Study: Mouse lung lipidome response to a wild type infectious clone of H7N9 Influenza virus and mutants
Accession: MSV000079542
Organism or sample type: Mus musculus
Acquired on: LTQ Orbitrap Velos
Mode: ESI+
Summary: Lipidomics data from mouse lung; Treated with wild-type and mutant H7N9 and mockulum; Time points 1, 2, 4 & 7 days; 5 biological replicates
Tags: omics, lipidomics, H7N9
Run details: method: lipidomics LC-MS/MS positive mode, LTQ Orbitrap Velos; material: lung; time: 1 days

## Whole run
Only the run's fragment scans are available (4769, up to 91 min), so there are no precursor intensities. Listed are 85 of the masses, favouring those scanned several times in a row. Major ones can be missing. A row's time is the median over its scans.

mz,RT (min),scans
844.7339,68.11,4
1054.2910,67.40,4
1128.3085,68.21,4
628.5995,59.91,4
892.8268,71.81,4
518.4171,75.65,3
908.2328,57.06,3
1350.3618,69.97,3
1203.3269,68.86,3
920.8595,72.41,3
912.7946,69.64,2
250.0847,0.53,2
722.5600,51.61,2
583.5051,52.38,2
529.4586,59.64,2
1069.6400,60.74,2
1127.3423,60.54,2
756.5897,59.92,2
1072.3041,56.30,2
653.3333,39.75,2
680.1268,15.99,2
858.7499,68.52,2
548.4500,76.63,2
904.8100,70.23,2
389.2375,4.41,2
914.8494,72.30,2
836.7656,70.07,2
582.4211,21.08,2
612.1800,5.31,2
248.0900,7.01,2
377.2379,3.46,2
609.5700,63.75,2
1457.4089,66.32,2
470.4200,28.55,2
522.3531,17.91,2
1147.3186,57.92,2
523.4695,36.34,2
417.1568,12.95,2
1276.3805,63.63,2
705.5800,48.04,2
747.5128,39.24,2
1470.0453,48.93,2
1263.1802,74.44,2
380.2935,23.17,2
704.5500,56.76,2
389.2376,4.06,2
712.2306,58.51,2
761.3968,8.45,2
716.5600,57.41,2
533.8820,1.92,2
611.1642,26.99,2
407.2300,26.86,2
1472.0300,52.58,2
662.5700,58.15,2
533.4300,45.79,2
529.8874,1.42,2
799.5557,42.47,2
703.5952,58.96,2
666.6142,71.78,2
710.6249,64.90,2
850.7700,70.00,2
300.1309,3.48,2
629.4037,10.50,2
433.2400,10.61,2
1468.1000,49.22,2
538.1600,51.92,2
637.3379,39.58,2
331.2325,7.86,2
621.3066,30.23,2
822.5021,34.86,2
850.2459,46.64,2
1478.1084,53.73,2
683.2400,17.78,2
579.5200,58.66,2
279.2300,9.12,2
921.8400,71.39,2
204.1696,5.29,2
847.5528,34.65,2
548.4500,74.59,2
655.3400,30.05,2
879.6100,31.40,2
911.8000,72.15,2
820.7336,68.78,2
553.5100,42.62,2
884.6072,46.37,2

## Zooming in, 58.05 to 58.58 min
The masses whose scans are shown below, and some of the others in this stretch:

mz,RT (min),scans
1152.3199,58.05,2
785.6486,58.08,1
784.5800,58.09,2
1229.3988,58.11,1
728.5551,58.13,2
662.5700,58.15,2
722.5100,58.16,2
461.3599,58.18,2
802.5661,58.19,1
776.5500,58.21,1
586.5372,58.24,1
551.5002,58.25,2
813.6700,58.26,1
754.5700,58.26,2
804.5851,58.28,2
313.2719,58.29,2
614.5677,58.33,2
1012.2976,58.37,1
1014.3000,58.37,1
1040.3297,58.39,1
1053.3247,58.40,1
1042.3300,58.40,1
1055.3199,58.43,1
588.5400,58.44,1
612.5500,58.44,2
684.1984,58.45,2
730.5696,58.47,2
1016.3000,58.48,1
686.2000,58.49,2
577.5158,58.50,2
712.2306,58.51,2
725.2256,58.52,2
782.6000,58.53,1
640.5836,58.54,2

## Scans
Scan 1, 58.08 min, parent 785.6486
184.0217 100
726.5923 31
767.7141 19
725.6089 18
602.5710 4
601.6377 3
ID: Best ion formula, uncertain: C45H90N2O6P+. Much of the strong signal is not assigned to this ion.

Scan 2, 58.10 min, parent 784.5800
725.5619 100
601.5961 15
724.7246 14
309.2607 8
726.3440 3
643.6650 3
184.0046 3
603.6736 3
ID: Best ion formula, uncertain: C44H83NO8P+. A better scan would help confirm this. Much of the strong signal is not assigned to this ion.

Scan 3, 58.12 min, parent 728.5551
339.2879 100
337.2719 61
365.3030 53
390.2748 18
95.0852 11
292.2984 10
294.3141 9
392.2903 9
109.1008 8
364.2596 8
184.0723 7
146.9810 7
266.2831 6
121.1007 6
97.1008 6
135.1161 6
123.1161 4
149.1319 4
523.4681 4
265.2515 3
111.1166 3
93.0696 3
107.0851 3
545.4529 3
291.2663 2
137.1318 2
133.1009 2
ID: Likely formula C41H78NO7P ([M+H]+, ion C41H79NO7P+). Estimated probability 1.00. Likely class: Glycerophospholipids.
Peak assignments: m/z 523.4681 C33H63O4+; m/z 392.2903 C20H43NO4P+; m/z 390.2748 C20H41NO4P+; m/z 365.3030 C23H41O3+; m/z 364.2596 C18H39NO4P+; m/z 339.2879 C21H39O3+; m/z 337.2719 C21H37O3+; m/z 294.3141 C20H40N+; m/z 292.2984 C20H38N+; m/z 266.2831 C18H36N+; m/z 184.0723 C5H15NO4P+; m/z 149.1319 C11H17+; m/z 135.1161 C10H15+; m/z 123.1161 C9H15+; m/z 121.1007 C9H13+; m/z 109.1008 C8H13+; m/z 97.1008 C7H13+; m/z 95.0852 C7H11+

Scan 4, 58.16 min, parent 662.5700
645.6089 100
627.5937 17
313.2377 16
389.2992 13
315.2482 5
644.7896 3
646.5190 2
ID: Composition C41H76NO5+; not identified further. A better scan would help confirm this. Much of the strong signal is not assigned to this ion.

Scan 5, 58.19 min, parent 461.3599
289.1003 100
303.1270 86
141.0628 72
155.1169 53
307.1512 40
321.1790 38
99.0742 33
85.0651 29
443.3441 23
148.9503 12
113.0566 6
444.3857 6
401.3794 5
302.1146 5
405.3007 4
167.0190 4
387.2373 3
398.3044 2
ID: Best ion formula, uncertain: C29H49O4+. Much of the strong signal is not assigned to this ion.

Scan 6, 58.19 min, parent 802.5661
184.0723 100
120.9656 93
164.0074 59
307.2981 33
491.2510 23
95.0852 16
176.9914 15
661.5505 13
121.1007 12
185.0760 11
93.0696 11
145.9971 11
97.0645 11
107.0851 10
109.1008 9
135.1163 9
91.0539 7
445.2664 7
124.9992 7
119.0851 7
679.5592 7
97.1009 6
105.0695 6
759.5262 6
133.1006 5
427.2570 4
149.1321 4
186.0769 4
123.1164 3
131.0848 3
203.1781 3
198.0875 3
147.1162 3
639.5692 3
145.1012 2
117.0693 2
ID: Best ion formula, uncertain: C45H82NNaO7P+. Estimated probability 0.88. Likely class: Glycerophospholipids.
Peak assignments: m/z 759.5262 C43H77NaO7P+ (loss of C2H5N); m/z 661.5505 C43H74NaO3+ (loss of C2H8NO4P); m/z 491.2510 C25H41NaO6P+; m/z 445.2664 C21H43NaO6P+; m/z 307.2981 C21H39O+; m/z 176.9914 C3H7NaO5P+; m/z 164.0074 C2H8NNaO4P+; m/z 145.9971 C2H6NNaO3P+; m/z 135.1163 C10H15+; m/z 133.1006 C10H13+; m/z 121.1007 C9H13+; m/z 119.0851 C9H11+; m/z 109.1008 C8H13+; m/z 107.0851 C8H11+; m/z 105.0695 C8H9+; m/z 97.1009 C7H13+; m/z 97.0645 C6H9O+; m/z 95.0852 C7H11+; m/z 93.0696 C7H9+; m/z 91.0539 C7H7+

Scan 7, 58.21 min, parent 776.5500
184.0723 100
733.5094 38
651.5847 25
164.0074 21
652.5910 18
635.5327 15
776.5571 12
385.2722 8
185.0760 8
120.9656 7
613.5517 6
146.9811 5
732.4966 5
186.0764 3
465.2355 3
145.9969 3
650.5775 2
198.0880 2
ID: Best ion formula, uncertain: C45H79NO7P+. A better scan would help confirm this. Estimated probability 0.56.
Peak assignments: m/z 776.5571 C45H79NO7P+ precursor; m/z 732.4966 C42H71NO7P+ (loss of C3H8); m/z 613.5517 C41H73O3+ (loss of C4H6NO4P); m/z 385.2722 C25H37O3+; m/z 184.0723 C5H15NO4P+

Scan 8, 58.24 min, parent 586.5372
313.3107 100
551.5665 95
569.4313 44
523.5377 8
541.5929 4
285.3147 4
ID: Best ion formula, uncertain: C35H72NO5+. A better scan would help confirm this. Much of the strong signal is not assigned to this ion.

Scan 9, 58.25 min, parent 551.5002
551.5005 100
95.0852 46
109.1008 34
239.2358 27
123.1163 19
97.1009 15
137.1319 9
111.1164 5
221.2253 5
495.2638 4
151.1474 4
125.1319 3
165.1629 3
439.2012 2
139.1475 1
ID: Composition C35H67O4+; not identified further. Estimated probability 1.00. Likely class: Glycerolipids.
Peak assignments: m/z 551.5005 C35H67O4+ precursor; m/z 239.2358 C16H31O+; m/z 221.2253 C16H29+; m/z 165.1629 C12H21+; m/z 151.1474 C11H19+; m/z 137.1319 C10H17+; m/z 125.1319 C9H17+; m/z 123.1163 C9H15+; m/z 111.1164 C8H15+; m/z 109.1008 C8H13+; m/z 97.1009 C7H13+; m/z 95.0852 C7H11+

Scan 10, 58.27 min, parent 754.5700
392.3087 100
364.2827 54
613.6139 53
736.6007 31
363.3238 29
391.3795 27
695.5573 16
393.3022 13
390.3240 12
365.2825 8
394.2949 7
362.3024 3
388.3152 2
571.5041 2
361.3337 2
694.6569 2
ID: Composition C43H81NO7P+; not identified further. Estimated probability 0.98. Likely class: Glycerophospholipids. A better scan would help confirm this.
Peak assignments: m/z 695.5573 C41H78NO5P+•; m/z 613.6139 C42H79NO+•; m/z 394.2949 C23H40NO4+; m/z 393.3022 C27H39NO+•; m/z 365.2825 C26H37O+; m/z 364.2827 C22H38NO3+; m/z 363.3238 C24H43O2+

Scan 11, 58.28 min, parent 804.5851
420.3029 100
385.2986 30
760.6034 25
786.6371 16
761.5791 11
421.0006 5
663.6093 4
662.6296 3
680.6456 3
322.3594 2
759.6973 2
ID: Composition C47H83NO7P+; not identified further. Estimated probability 0.98. Likely class: Glycerophospholipids. A better scan would help confirm this.
Peak assignments: m/z 761.5791 C46H82O6P+ (loss of HNCO)

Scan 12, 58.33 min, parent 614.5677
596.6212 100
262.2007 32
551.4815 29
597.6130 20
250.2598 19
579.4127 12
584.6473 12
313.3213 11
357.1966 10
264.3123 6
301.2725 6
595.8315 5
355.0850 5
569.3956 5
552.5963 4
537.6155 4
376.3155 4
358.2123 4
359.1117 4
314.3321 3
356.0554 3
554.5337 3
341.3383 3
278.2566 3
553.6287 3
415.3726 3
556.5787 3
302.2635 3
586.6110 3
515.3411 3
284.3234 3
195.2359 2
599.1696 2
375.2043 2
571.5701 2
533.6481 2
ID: Best ion formula, uncertain: C37H76NO5+. A better scan would help confirm this. Much of the strong signal is not assigned to this ion.

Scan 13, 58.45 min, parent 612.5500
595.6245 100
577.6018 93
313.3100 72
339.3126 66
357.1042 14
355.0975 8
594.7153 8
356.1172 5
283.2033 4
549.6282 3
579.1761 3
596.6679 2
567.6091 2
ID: Composition C37H74NO5+; not identified further. A better scan would help confirm this. Much of the strong signal is not assigned to this ion.

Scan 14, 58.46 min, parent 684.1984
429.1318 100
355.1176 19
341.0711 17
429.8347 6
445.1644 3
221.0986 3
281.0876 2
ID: Likely siloxane background ion. A better scan would help confirm this. Estimated probability 0.93.

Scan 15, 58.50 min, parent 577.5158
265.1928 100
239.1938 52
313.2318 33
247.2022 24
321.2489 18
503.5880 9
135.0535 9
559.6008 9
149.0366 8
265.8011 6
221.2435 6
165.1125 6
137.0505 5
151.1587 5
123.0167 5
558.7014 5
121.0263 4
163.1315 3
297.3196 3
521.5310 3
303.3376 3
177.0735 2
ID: Composition C37H69O4+; not identified further. A better scan would help confirm this.

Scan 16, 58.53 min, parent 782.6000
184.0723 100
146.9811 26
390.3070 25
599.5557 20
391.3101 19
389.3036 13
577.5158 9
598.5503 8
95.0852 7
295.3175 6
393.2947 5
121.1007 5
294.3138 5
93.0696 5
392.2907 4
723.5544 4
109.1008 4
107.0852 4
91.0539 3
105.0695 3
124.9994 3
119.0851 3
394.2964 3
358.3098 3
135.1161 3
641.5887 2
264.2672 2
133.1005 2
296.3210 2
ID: Best ion formula, uncertain: C45H85NO7P+. A better scan would help confirm this. Estimated probability 0.73.
Peak assignments: m/z 577.5158 C37H69O4+; m/z 392.2907 C20H43NO4P+; m/z 389.3036 C25H41O3+; m/z 294.3138 C20H40N+; m/z 184.0723 C5H15NO4P+; m/z 121.1007 C9H13+; m/z 95.0852 C7H11+; m/z 93.0696 C7H9+

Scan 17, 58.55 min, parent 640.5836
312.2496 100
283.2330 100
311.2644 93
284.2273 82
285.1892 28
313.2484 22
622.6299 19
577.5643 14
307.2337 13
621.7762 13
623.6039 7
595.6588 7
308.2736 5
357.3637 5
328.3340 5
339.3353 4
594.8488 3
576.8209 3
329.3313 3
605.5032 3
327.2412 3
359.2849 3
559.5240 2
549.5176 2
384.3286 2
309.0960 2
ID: Best ion formula, uncertain: C39H78NO5+. Much of the strong signal is not assigned to this ion.

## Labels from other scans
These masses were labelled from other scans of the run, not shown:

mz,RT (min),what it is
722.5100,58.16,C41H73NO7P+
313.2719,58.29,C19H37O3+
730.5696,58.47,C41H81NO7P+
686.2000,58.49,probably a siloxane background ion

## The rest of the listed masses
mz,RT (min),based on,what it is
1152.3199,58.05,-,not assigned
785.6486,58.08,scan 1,tentatively C45H90N2O6P+ (the spectrum may be mixed)
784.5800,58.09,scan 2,tentatively C44H83NO8P+ (the spectrum may be mixed)
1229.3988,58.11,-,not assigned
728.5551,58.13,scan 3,probably C41H78NO7P [M+H]+
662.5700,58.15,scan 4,probably C41H76NO5+ (the spectrum may be mixed)
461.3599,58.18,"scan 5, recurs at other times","tentatively C29H49O4+ (the spectrum may be mixed) (perhaps background, or a peak's tail)"
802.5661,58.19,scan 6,tentatively C45H82NNaO7P+
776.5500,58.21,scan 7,tentatively C45H79NO7P+
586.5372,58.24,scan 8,tentatively C35H72NO5+ (the spectrum may be mixed)
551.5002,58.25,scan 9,C35H67O4+
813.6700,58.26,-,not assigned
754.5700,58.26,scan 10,probably C43H81NO7P+
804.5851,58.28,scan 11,probably C47H83NO7P+
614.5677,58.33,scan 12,tentatively C37H76NO5+ (the spectrum may be mixed)
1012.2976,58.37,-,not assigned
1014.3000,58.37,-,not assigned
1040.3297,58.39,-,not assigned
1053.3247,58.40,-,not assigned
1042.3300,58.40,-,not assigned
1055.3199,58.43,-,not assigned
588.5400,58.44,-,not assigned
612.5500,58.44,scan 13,probably C37H74NO5+ (the spectrum may be mixed)
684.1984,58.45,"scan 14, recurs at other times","probably a siloxane background ion (perhaps background, or a peak's tail)"
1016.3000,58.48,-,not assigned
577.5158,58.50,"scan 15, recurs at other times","probably C37H69O4+ (perhaps background, or a peak's tail)"
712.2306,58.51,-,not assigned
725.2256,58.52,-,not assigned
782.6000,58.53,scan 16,tentatively C45H85NO7P+
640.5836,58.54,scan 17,tentatively C39H78NO5+ (the spectrum may be mixed)